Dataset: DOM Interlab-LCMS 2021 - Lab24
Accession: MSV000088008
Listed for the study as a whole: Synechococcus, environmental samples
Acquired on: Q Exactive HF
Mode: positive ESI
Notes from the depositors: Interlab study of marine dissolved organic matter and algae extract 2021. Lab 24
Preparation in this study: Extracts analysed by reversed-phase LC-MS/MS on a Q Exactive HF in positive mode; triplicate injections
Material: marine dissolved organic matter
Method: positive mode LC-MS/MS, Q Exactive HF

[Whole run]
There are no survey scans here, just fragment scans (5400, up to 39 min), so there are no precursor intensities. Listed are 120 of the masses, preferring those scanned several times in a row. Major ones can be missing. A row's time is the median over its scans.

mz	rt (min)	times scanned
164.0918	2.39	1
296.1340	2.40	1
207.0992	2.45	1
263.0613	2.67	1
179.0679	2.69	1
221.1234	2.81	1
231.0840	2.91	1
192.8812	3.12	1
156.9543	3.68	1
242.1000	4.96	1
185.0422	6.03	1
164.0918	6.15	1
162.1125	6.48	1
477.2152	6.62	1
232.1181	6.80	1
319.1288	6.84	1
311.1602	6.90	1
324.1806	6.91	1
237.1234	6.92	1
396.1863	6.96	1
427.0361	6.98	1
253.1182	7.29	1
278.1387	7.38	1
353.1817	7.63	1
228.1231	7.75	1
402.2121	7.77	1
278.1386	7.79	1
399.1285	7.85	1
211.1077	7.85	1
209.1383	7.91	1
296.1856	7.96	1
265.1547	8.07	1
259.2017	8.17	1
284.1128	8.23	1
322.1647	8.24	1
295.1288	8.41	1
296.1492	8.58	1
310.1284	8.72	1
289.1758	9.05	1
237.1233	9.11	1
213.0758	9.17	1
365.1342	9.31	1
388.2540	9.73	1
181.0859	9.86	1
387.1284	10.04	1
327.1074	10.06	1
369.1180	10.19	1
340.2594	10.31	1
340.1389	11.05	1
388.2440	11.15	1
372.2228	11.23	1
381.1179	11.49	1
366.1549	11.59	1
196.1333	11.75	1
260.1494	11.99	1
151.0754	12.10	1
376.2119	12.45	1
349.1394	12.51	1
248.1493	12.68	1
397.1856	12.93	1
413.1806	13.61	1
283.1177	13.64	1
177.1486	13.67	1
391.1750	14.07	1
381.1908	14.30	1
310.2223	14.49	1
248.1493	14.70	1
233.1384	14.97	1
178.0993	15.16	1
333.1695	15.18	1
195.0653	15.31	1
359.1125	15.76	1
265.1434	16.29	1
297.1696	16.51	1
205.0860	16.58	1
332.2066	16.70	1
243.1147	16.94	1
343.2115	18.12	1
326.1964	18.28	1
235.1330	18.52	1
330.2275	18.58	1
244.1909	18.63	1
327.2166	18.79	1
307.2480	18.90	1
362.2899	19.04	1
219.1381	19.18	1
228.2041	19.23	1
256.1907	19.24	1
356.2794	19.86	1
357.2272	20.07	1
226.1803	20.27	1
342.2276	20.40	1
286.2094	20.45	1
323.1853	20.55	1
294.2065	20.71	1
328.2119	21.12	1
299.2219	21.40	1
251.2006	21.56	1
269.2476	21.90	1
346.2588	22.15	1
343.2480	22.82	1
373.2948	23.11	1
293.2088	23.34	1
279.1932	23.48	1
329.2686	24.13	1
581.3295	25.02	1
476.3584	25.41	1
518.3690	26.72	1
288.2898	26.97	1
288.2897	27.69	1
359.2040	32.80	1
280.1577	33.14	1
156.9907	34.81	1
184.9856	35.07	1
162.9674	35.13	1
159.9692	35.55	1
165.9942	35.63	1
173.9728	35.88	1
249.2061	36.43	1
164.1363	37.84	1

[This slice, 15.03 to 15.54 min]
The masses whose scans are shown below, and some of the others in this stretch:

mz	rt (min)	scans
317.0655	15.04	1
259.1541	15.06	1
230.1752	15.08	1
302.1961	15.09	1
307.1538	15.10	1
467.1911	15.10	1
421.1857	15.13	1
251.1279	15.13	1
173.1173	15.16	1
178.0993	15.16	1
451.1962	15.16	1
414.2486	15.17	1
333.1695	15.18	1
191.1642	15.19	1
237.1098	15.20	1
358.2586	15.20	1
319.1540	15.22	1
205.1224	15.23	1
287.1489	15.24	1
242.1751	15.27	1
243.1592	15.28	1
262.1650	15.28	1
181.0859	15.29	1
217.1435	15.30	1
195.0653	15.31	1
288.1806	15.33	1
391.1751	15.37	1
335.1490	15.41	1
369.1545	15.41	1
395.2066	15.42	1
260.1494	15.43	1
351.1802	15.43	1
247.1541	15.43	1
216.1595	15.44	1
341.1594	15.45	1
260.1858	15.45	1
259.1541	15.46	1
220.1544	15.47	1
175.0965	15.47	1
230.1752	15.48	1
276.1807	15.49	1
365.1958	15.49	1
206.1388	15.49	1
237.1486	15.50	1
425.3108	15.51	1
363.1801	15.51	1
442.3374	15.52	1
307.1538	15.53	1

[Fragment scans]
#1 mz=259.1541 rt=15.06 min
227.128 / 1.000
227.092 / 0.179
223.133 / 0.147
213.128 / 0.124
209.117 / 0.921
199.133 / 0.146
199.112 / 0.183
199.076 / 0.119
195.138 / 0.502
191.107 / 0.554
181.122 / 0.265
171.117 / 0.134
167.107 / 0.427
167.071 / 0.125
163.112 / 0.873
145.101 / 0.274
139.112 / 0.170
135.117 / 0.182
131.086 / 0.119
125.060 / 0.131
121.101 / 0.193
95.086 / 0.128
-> C13H23O5+; most likely C13H22O5 as [M+H]+. No structure assigned.
Peak formulas, by exact mass: 95.086 = C7H11+ | 121.101 = C9H13+ | 125.060 = C7H9O2+ | 131.086 = C10H11+ | 135.117 = C10H15+ | 139.112 = C9H15O+ | 145.101 = C11H13+ | 163.112 = C11H15O+ | 167.107 = C10H15O2+ | 181.122 = C11H17O2+ | 191.107 = C12H15O2+ | 195.138 = C12H19O2+ | 199.133 = C11H19O3+ | 209.117 = C12H17O3+ | 223.133 = C13H19O3+ | 227.128 = C12H19O4+

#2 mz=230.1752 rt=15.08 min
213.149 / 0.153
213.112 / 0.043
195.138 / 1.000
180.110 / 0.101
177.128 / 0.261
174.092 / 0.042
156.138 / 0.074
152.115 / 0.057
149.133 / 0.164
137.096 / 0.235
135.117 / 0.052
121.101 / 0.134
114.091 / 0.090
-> The ion is C12H24NO3+.
Peak formulas, by exact mass: 121.101 = C9H13+ | 135.117 = C10H15+ | 137.096 = C9H13O+ | 149.133 = C11H17+ | 156.138 = C9H18NO+ | 177.128 = C12H17O+ | 195.138 = C12H19O2+ | 213.149 = C12H21O3+

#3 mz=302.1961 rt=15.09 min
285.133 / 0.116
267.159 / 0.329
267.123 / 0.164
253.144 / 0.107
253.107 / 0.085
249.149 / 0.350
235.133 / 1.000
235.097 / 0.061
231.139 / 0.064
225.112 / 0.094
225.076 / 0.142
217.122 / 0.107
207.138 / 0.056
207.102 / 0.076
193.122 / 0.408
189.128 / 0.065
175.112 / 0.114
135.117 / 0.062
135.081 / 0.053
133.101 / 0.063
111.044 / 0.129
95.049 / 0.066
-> C15H28NO5+; most likely C15H24O5 as [M+NH4]+. No structure assigned.
Peak formulas, by exact mass: 95.049 = C6H7O+ | 111.044 = C6H7O2+ | 133.101 = C10H13+ | 135.081 = C9H11O+ | 135.117 = C10H15+ | 175.112 = C12H15O+ | 189.128 = C13H17O+ | 193.122 = C12H17O2+ | 207.102 = C12H15O3+ | 207.138 = C13H19O2+ | 217.122 = C14H17O2+ | 225.112 = C12H17O4+ | 231.139 = C15H19O2+ | 235.133 = C14H19O3+ | 249.149 = C15H21O3+ | 253.144 = C14H21O4+ | 267.159 = C15H23O4+

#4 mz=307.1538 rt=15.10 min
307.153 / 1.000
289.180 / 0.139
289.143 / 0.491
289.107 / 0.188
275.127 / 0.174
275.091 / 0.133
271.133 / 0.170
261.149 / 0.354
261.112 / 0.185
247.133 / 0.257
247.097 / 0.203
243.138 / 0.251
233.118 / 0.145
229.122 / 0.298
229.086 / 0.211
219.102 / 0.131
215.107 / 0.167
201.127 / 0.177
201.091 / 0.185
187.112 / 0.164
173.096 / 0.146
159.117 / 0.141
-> The ion is C17H23O5+.
Peak formulas, by exact mass: 159.117 = C12H15+ | 173.096 = C12H13O+ | 187.112 = C13H15O+ | 201.091 = C13H13O2+ | 201.127 = C14H17O+ | 215.107 = C14H15O2+ | 219.102 = C13H15O3+ | 229.086 = C14H13O3+ | 229.122 = C15H17O2+ | 233.118 = C14H17O3+ | 243.138 = C16H19O2+ | 247.097 = C14H15O4+ | 247.133 = C15H19O3+ | 261.112 = C15H17O4+ | 261.149 = C16H21O3+ | 271.133 = C17H19O3+ | 289.143 = C17H21O4+ | 307.153 = C17H23O5+ precursor

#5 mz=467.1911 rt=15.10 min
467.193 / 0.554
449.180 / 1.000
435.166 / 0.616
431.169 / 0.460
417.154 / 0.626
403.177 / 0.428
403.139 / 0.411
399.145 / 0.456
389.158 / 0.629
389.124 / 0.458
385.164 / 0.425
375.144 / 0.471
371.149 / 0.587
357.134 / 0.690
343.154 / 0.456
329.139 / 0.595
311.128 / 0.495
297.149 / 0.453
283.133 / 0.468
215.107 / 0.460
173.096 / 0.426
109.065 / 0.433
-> C23H31O10+; most likely C23H30O10 as [M+H]+. No structure assigned.
Peak formulas, by exact mass: 109.065 = C7H9O+ | 173.096 = C12H13O+ | 215.107 = C14H15O2+ | 283.133 = C18H19O3+ | 297.149 = C19H21O3+ | 329.139 = C19H21O5+ | 343.154 = C20H23O5+ | 357.134 = C20H21O6+ | 371.149 = C21H23O6+ | 375.144 = C20H23O7+ | 385.164 = C22H25O6+ | 389.124 = C20H21O8+ | 399.145 = C22H23O7+ | 403.139 = C21H23O8+ | 403.177 = C22H27O7+ | 417.154 = C22H25O8+ | 431.169 = C23H27O8+ | 435.166 = C22H27O9+ | 449.180 = C23H29O9+ | 467.193 = C23H31O10+ precursor

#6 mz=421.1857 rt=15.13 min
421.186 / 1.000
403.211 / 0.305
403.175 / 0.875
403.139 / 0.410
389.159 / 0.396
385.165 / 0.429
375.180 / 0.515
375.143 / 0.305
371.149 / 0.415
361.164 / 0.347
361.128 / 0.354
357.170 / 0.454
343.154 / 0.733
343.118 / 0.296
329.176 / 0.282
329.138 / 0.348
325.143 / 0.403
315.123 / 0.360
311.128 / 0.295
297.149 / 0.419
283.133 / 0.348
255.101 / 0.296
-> The ion is C22H29O8+.
Peak formulas, by exact mass: 255.101 = C16H15O3+ | 283.133 = C18H19O3+ | 297.149 = C19H21O3+ | 311.128 = C19H19O4+ | 315.123 = C18H19O5+ | 325.143 = C20H21O4+ | 329.138 = C19H21O5+ | 329.176 = C20H25O4+ | 343.118 = C19H19O6+ | 343.154 = C20H23O5+ | 357.170 = C21H25O5+ | 361.128 = C19H21O7+ | 371.149 = C21H23O6+ | 375.143 = C20H23O7+ | 375.180 = C21H27O6+ | 385.165 = C22H25O6+ | 389.159 = C21H25O7+ | 403.175 = C22H27O7+ | 421.186 = C22H29O8+ precursor

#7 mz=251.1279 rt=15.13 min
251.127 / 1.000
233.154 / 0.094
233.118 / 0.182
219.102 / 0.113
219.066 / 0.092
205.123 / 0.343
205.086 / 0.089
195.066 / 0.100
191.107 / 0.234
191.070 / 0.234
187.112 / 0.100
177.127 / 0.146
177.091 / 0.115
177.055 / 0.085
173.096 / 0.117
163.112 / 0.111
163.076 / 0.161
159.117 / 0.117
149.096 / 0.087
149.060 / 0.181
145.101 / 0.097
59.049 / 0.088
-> The ion is C14H19O4+.
Peak formulas, by exact mass: 59.049 = C3H7O+ | 145.101 = C11H13+ | 149.060 = C9H9O2+ | 149.096 = C10H13O+ | 159.117 = C12H15+ | 163.076 = C10H11O2+ | 163.112 = C11H15O+ | 173.096 = C12H13O+ | 177.055 = C10H9O3+ | 177.091 = C11H13O2+ | 177.127 = C12H17O+ | 187.112 = C13H15O+ | 191.070 = C11H11O3+ | 191.107 = C12H15O2+ | 195.066 = C10H11O4+ | 205.086 = C12H13O3+ | 205.123 = C13H17O2+ | 219.102 = C13H15O3+ | 233.118 = C14H17O3+ | 251.127 = C14H19O4+ precursor

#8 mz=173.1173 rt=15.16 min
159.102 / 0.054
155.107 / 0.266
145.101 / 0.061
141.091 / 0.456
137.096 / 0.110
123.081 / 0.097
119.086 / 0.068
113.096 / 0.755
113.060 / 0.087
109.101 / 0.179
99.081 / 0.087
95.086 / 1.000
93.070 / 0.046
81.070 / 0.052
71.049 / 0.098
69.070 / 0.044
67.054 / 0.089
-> C9H17O3+; most likely C9H16O3 as [M+H]+. No structure assigned.
Peak formulas, by exact mass: 67.054 = C5H7+ | 69.070 = C5H9+ | 71.049 = C4H7O+ | 81.070 = C6H9+ | 93.070 = C7H9+ | 95.086 = C7H11+ | 99.081 = C6H11O+ | 109.101 = C8H13+ | 113.060 = C6H9O2+ | 113.096 = C7H13O+ | 119.086 = C9H11+ | 123.081 = C8H11O+ | 137.096 = C9H13O+ | 141.091 = C8H13O2+ | 155.107 = C9H15O2+ | 159.102 = C8H15O3+

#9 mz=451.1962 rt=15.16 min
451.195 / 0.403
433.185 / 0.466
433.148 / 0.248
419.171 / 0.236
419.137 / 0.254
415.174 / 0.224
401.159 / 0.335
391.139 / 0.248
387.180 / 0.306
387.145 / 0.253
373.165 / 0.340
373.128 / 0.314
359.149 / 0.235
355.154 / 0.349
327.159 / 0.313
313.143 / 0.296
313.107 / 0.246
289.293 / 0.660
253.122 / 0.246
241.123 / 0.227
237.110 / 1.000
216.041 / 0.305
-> C23H31O9+; most likely C23H30O9 as [M+H]+. No structure assigned.
Peak formulas, by exact mass: 241.123 = C16H17O2+ | 253.122 = C17H17O2+ | 327.159 = C20H23O4+ | 355.154 = C21H23O5+ | 359.149 = C20H23O6+ | 373.128 = C20H21O7+ | 373.165 = C21H25O6+ | 387.145 = C21H23O7+ | 387.180 = C22H27O6+ | 391.139 = C20H23O8+ | 401.159 = C22H25O7+ | 415.174 = C23H27O7+ | 419.171 = C22H27O8+ | 433.185 = C23H29O8+ | 451.195 = C23H31O9+ precursor

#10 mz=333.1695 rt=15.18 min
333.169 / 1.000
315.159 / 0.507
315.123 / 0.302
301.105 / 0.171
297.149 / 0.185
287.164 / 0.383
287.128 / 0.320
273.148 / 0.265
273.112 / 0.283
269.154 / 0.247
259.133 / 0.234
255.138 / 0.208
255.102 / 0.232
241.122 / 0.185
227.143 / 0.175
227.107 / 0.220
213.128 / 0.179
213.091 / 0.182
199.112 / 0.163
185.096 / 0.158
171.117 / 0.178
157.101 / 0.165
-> The ion is C19H25O5+.
Peak formulas, by exact mass: 157.101 = C12H13+ | 171.117 = C13H15+ | 185.096 = C13H13O+ | 199.112 = C14H15O+ | 213.091 = C14H13O2+ | 213.128 = C15H17O+ | 227.107 = C15H15O2+ | 227.143 = C16H19O+ | 241.122 = C16H17O2+ | 255.102 = C16H15O3+ | 255.138 = C17H19O2+ | 259.133 = C16H19O3+ | 269.154 = C18H21O2+ | 273.112 = C16H17O4+ | 273.148 = C17H21O3+ | 287.128 = C17H19O4+ | 287.164 = C18H23O3+ | 297.149 = C19H21O3+ | 315.159 = C19H23O4+ | 333.169 = C19H25O5+ precursor

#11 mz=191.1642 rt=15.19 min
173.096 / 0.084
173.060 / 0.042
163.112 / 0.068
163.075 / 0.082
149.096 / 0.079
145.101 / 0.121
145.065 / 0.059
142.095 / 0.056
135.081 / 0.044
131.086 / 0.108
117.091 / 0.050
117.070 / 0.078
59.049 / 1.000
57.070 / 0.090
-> C10H23O3+; most likely C10H22O3 as [M+H]+. No structure assigned.
Peak formulas, by exact mass: 57.070 = C4H9+ | 59.049 = C3H7O+ | 117.091 = C6H13O2+

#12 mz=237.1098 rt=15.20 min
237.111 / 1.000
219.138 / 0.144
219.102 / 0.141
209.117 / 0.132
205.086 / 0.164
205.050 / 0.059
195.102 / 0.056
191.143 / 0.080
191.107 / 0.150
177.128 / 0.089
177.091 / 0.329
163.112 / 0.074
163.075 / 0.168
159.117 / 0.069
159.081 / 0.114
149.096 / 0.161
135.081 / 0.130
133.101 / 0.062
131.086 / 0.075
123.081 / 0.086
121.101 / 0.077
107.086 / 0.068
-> C11H18NaO4+; most likely C11H18O4 as [M+Na]+. No structure assigned. This ion alone may not settle the call.
Peak formulas, by exact mass: 107.086 = C8H11+ | 121.101 = C9H13+ | 123.081 = C8H11O+ | 131.086 = C10H11+ | 133.101 = C10H13+ | 135.081 = C9H11O+ | 149.096 = C10H13O+ | 159.081 = C11H11O+ | 163.075 = C10H11O2+ | 163.112 = C11H15O+ | 177.091 = C11H13O2+ | 195.102 = C11H15O3+ | 237.111 = C11H18NaO4+ precursor

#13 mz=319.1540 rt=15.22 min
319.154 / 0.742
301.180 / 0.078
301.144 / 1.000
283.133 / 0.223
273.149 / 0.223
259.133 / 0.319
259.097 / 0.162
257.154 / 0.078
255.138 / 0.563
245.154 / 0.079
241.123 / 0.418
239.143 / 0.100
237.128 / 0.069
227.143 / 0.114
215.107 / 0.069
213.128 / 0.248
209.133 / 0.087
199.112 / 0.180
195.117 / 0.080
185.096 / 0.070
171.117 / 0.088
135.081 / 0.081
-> The ion is C18H23O5+.
Peak formulas, by exact mass: 135.081 = C9H11O+ | 171.117 = C13H15+ | 185.096 = C13H13O+ | 195.117 = C15H15+ | 199.112 = C14H15O+ | 209.133 = C16H17+ | 213.128 = C15H17O+ | 215.107 = C14H15O2+ | 227.143 = C16H19O+ | 237.128 = C17H17O+ | 239.143 = C17H19O+ | 241.123 = C16H17O2+ | 245.154 = C16H21O2+ | 255.138 = C17H19O2+ | 257.154 = C17H21O2+ | 259.097 = C15H15O4+ | 259.133 = C16H19O3+ | 273.149 = C17H21O3+ | 283.133 = C18H19O3+ | 301.144 = C18H21O4+ | 319.154 = C18H23O5+ precursor

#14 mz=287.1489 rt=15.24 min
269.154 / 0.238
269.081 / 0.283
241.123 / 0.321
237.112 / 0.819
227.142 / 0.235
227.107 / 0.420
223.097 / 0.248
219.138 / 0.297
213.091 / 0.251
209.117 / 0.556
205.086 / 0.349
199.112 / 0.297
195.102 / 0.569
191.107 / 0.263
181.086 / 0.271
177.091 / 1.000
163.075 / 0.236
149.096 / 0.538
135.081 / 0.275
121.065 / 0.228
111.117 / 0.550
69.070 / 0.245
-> C14H23O6+; most likely C14H22O6 as [M+H]+. No structure assigned.
Peak formulas, by exact mass: 69.070 = C5H9+ | 111.117 = C8H15+ | 121.065 = C8H9O+ | 135.081 = C9H11O+ | 149.096 = C10H13O+ | 177.091 = C11H13O2+ | 181.086 = C10H13O3+ | 191.107 = C12H15O2+ | 195.102 = C11H15O3+ | 205.086 = C12H13O3+ | 209.117 = C12H17O3+ | 223.097 = C12H15O4+ | 237.112 = C13H17O4+

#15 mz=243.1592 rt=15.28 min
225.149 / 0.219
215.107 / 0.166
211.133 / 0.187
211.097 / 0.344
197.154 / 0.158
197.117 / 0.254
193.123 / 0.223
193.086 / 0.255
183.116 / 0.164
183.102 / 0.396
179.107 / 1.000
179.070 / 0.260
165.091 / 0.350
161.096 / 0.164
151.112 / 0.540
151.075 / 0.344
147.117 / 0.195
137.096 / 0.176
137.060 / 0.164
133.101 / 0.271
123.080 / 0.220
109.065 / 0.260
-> C13H23O4+; most likely C13H22O4 as [M+H]+. No structure assigned.
Peak formulas, by exact mass: 109.065 = C7H9O+ | 123.080 = C8H11O+ | 133.101 = C10H13+ | 137.096 = C9H13O+ | 147.117 = C11H15+ | 151.112 = C10H15O+ | 161.096 = C11H13O+ | 165.091 = C10H13O2+ | 179.107 = C11H15O2+ | 183.102 = C10H15O3+ | 193.123 = C12H17O2+ | 197.117 = C11H17O3+ | 197.154 = C12H21O2+ | 211.133 = C12H19O3+ | 225.149 = C13H21O3+

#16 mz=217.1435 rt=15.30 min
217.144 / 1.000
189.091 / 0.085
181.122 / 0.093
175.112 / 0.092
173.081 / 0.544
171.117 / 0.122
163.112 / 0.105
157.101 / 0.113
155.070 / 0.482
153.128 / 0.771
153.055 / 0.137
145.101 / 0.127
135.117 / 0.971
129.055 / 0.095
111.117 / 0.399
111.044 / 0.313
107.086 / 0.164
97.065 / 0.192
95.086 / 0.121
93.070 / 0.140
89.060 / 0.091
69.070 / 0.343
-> C11H21O4+; most likely C11H20O4 as [M+H]+. No structure assigned.
Peak formulas, by exact mass: 69.070 = C5H9+ | 89.060 = C4H9O2+ | 93.070 = C7H9+ | 95.086 = C7H11+ | 97.065 = C6H9O+ | 107.086 = C8H11+ | 111.044 = C6H7O2+ | 111.117 = C8H15+ | 129.055 = C6H9O3+ | 135.117 = C10H15+ | 145.101 = C11H13+ | 153.128 = C10H17O+ | 155.070 = C8H11O3+ | 163.112 = C11H15O+ | 173.081 = C8H13O4+ | 181.122 = C11H17O2+ | 217.144 = C11H21O4+ precursor

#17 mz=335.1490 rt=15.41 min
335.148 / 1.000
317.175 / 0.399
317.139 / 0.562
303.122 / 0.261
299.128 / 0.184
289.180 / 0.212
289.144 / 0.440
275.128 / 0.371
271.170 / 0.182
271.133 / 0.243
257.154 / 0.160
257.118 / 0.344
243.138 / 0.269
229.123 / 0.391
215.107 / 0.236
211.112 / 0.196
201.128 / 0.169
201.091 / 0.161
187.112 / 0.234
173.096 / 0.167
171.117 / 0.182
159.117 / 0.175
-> C18H23O6+; most likely C18H22O6 as [M+H]+. No structure assigned.
Peak formulas, by exact mass: 159.117 = C12H15+ | 171.117 = C13H15+ | 173.096 = C12H13O+ | 187.112 = C13H15O+ | 201.091 = C13H13O2+ | 201.128 = C14H17O+ | 211.112 = C15H15O+ | 215.107 = C14H15O2+ | 229.123 = C15H17O2+ | 243.138 = C16H19O2+ | 257.118 = C16H17O3+ | 257.154 = C17H21O2+ | 271.133 = C17H19O3+ | 275.128 = C16H19O4+ | 289.144 = C17H21O4+ | 299.128 = C18H19O4+ | 303.122 = C17H19O5+ | 317.139 = C18H21O5+ | 335.148 = C18H23O6+ precursor

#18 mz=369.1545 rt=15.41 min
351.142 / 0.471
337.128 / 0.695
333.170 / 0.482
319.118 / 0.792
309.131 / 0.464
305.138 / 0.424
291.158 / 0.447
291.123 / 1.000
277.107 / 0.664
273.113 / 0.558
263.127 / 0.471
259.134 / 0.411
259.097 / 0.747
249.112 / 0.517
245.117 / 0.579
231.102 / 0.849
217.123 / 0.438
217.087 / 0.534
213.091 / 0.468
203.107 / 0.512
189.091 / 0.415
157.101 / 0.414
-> C18H25O8+; most likely C18H24O8 as [M+H]+. No structure assigned.
Peak formulas, by exact mass: 157.101 = C12H13+ | 189.091 = C12H13O2+ | 203.107 = C13H15O2+ | 217.087 = C13H13O3+ | 217.123 = C14H17O2+ | 231.102 = C14H15O3+ | 245.117 = C15H17O3+ | 249.112 = C14H17O4+ | 259.097 = C15H15O4+ | 259.134 = C16H19O3+ | 263.127 = C15H19O4+ | 273.113 = C16H17O4+ | 277.107 = C15H17O5+ | 291.123 = C16H19O5+ | 319.118 = C17H19O6+ | 337.128 = C17H21O7+

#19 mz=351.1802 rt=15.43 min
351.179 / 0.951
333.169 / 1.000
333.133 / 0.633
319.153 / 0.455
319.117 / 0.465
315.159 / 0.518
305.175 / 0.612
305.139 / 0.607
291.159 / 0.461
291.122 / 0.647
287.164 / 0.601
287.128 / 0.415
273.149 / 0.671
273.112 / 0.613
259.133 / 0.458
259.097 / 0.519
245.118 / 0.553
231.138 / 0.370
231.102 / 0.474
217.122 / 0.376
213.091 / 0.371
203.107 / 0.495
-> Best ion formula, uncertain: C19H27O6+.
Peak formulas, by exact mass: 203.107 = C13H15O2+ | 217.122 = C14H17O2+ | 231.102 = C14H15O3+ | 231.138 = C15H19O2+ | 245.118 = C15H17O3+ | 259.133 = C16H19O3+ | 273.112 = C16H17O4+ | 273.149 = C17H21O3+ | 287.128 = C17H19O4+ | 287.164 = C18H23O3+ | 291.122 = C16H19O5+ | 291.159 = C17H23O4+ | 305.139 = C17H21O5+ | 305.175 = C18H25O4+ | 315.159 = C19H23O4+ | 319.153 = C18H23O5+ | 333.169 = C19H25O5+ | 351.179 = C19H27O6+ precursor

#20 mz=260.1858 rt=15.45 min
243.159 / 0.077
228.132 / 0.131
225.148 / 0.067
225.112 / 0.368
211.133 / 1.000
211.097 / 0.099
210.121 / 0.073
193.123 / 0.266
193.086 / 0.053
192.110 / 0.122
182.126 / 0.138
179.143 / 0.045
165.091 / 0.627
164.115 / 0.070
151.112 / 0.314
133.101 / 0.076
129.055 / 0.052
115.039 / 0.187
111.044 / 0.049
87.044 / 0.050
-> C13H26NO4+; most likely C13H22O4 as [M+NH4]+. No structure assigned.
Peak formulas, by exact mass: 87.044 = C4H7O2+ | 111.044 = C6H7O2+ | 115.039 = C5H7O3+ | 129.055 = C6H9O3+ | 133.101 = C10H13+ | 151.112 = C10H15O+ | 165.091 = C10H13O2+ | 179.143 = C12H19O+ | 193.123 = C12H17O2+ | 211.133 = C12H19O3+ | 225.148 = C13H21O3+ | 243.159 = C13H23O4+

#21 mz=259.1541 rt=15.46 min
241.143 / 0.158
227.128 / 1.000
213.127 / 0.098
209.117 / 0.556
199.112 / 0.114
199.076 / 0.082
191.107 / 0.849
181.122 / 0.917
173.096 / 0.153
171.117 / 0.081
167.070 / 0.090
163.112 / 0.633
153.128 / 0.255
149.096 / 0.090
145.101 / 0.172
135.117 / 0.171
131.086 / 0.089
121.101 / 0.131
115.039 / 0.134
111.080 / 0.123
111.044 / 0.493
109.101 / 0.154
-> C13H23O5+; most likely C13H22O5 as [M+H]+. No structure assigned.
Peak formulas, by exact mass: 109.101 = C8H13+ | 111.044 = C6H7O2+ | 111.080 = C7H11O+ | 115.039 = C5H7O3+ | 121.101 = C9H13+ | 131.086 = C10H11+ | 135.117 = C10H15+ | 145.101 = C11H13+ | 149.096 = C10H13O+ | 153.128 = C10H17O+ | 163.112 = C11H15O+ | 173.096 = C12H13O+ | 181.122 = C11H17O2+ | 191.107 = C12H15O2+ | 209.117 = C12H17O3+ | 227.128 = C12H19O4+ | 241.143 = C13H21O4+

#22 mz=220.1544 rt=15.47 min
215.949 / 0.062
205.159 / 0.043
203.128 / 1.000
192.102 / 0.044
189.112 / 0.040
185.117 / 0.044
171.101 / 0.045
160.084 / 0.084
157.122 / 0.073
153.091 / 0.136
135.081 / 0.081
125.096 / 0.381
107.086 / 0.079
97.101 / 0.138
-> C10H22NO4+; most likely C10H18O4 as [M+NH4]+. No structure assigned.
Peak formulas, by exact mass: 97.101 = C7H13+ | 107.086 = C8H11+ | 125.096 = C8H13O+ | 135.081 = C9H11O+ | 153.091 = C9H13O2+ | 157.122 = C9H17O2+ | 171.101 = C9H15O3+ | 185.117 = C10H17O3+ | 189.112 = C9H17O4+ | 203.128 = C10H19O4+
Structure candidates for C10H18O4 [M+NH4]+, most likely first: 0.23 COC(=O)CCCCCCCC(=O)O | 0.21 Sebacic acid, O=C(O)CCCCCCCCC(=O)O | 0.56 something else

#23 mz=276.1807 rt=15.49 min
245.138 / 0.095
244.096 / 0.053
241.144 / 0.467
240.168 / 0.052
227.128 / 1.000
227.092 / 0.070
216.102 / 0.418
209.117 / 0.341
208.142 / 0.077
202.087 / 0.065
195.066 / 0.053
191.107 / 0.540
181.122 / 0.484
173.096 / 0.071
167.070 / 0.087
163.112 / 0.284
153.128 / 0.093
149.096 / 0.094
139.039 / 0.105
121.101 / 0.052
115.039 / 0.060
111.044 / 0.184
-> C13H26NO5+; most likely C13H22O5 as [M+NH4]+. No structure assigned.
Peak formulas, by exact mass: 111.044 = C6H7O2+ | 115.039 = C5H7O3+ | 121.101 = C9H13+ | 139.039 = C7H7O3+ | 149.096 = C10H13O+ | 153.128 = C10H17O+ | 163.112 = C11H15O+ | 173.096 = C12H13O+ | 181.122 = C11H17O2+ | 191.107 = C12H15O2+ | 209.117 = C12H17O3+ | 227.128 = C12H19O4+ | 241.144 = C13H21O4+ | 245.138 = C12H21O5+

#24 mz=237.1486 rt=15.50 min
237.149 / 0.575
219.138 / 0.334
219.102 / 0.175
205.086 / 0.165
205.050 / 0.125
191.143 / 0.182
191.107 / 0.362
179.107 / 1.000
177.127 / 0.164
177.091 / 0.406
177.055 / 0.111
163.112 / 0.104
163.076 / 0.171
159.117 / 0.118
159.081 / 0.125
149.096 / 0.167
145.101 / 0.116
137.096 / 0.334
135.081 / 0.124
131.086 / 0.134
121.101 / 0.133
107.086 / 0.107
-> The ion is C14H21O3+.
Peak formulas, by exact mass: 107.086 = C8H11+ | 121.101 = C9H13+ | 131.086 = C10H11+ | 135.081 = C9H11O+ | 137.096 = C9H13O+ | 145.101 = C11H13+ | 149.096 = C10H13O+ | 159.081 = C11H11O+ | 159.117 = C12H15+ | 163.076 = C10H11O2+ | 163.112 = C11H15O+ | 177.091 = C11H13O2+ | 177.127 = C12H17O+ | 179.107 = C11H15O2+ | 191.107 = C12H15O2+ | 191.143 = C13H19O+ | 219.138 = C14H19O2+ | 237.149 = C14H21O3+ precursor

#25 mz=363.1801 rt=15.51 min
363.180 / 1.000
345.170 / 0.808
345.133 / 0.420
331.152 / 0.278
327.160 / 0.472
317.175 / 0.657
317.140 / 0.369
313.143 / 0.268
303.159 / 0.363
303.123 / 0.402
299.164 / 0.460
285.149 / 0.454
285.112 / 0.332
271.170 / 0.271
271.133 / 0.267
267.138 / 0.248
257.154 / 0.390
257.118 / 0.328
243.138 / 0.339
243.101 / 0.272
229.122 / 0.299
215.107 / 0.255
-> C20H27O6+; most likely C20H26O6 as [M+H]+. No structure assigned.
Peak formulas, by exact mass: 215.107 = C14H15O2+ | 229.122 = C15H17O2+ | 243.101 = C15H15O3+ | 243.138 = C16H19O2+ | 257.118 = C16H17O3+ | 257.154 = C17H21O2+ | 267.138 = C18H19O2+ | 271.133 = C17H19O3+ | 271.170 = C18H23O2+ | 285.112 = C17H17O4+ | 285.149 = C18H21O3+ | 299.164 = C19H23O3+ | 303.123 = C17H19O5+ | 303.159 = C18H23O4+ | 313.143 = C19H21O4+ | 317.140 = C18H21O5+ | 317.175 = C19H25O4+ | 327.160 = C20H23O4+ | 345.170 = C20H25O5+ | 363.180 = C20H27O6+ precursor

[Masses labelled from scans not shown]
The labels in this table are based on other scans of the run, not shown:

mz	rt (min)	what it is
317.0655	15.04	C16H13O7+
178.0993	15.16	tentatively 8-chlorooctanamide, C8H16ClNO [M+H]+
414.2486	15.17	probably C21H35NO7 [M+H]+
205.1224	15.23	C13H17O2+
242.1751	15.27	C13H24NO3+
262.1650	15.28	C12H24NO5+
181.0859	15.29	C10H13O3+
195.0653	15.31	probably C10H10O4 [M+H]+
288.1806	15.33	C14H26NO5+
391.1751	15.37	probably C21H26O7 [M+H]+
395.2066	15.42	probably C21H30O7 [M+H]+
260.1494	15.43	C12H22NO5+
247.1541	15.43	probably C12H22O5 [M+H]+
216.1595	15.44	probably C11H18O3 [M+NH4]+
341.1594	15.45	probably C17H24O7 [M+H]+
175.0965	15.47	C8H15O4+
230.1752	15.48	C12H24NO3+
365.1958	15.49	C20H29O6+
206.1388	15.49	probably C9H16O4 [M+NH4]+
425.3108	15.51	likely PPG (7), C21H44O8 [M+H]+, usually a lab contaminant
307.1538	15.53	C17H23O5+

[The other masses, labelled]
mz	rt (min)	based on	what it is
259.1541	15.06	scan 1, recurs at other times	probably C13H22O5 [M+H]+ (perhaps background, or a peak's tail)
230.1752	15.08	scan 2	C12H24NO3+
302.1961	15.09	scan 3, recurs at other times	probably C15H24O5 [M+NH4]+ (perhaps background, or a peak's tail)
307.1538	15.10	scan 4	C17H23O5+
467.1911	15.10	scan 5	probably C23H30O10 [M+H]+
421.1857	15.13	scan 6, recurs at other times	C22H29O8+ (perhaps background, or a peak's tail)
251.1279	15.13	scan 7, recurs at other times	C14H19O4+ (perhaps background, or a peak's tail)
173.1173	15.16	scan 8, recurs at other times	probably C9H16O3 [M+H]+ (perhaps background, or a peak's tail)
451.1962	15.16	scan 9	probably C23H30O9 [M+H]+
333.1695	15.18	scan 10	C19H25O5+
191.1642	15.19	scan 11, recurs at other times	probably C10H22O3 [M+H]+ (perhaps background, or a peak's tail)
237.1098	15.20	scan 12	probably C11H18O4 [M+Na]+
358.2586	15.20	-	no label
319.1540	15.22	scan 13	C18H23O5+
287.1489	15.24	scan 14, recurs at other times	probably C14H22O6 [M+H]+ (perhaps background, or a peak's tail)
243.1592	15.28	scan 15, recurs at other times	probably C13H22O4 [M+H]+ (perhaps background, or a peak's tail)
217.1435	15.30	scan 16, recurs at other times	probably C11H20O4 [M+H]+ (perhaps background, or a peak's tail)
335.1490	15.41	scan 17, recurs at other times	probably C18H22O6 [M+H]+ (perhaps background, or a peak's tail)
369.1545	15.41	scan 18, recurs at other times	probably C18H24O8 [M+H]+ (perhaps background, or a peak's tail)
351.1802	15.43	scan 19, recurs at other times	tentatively C19H27O6+ (perhaps background, or a peak's tail)
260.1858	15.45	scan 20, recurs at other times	probably C13H22O4 [M+NH4]+ (perhaps background, or a peak's tail)
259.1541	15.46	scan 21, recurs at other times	probably C13H22O5 [M+H]+ (perhaps background, or a peak's tail)
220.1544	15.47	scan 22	probably C10H18O4 [M+NH4]+
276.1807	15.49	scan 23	probably C13H22O5 [M+NH4]+
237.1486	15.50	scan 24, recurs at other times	C14H21O3+ (perhaps background, or a peak's tail)
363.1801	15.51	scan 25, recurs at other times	probably C20H26O6 [M+H]+ (perhaps background, or a peak's tail)
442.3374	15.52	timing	probably [M+NH4]+ of the molecule that gives 425.3108 (likely PPG (7)), usually a lab contaminant

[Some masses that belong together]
- At 15.51 min, 2 masses probably come from one molecule, likely PPG (7) (C21H44O8), usually a lab contaminant: 425.3108 [M+H]+ and 442.3374 [M+NH4]+.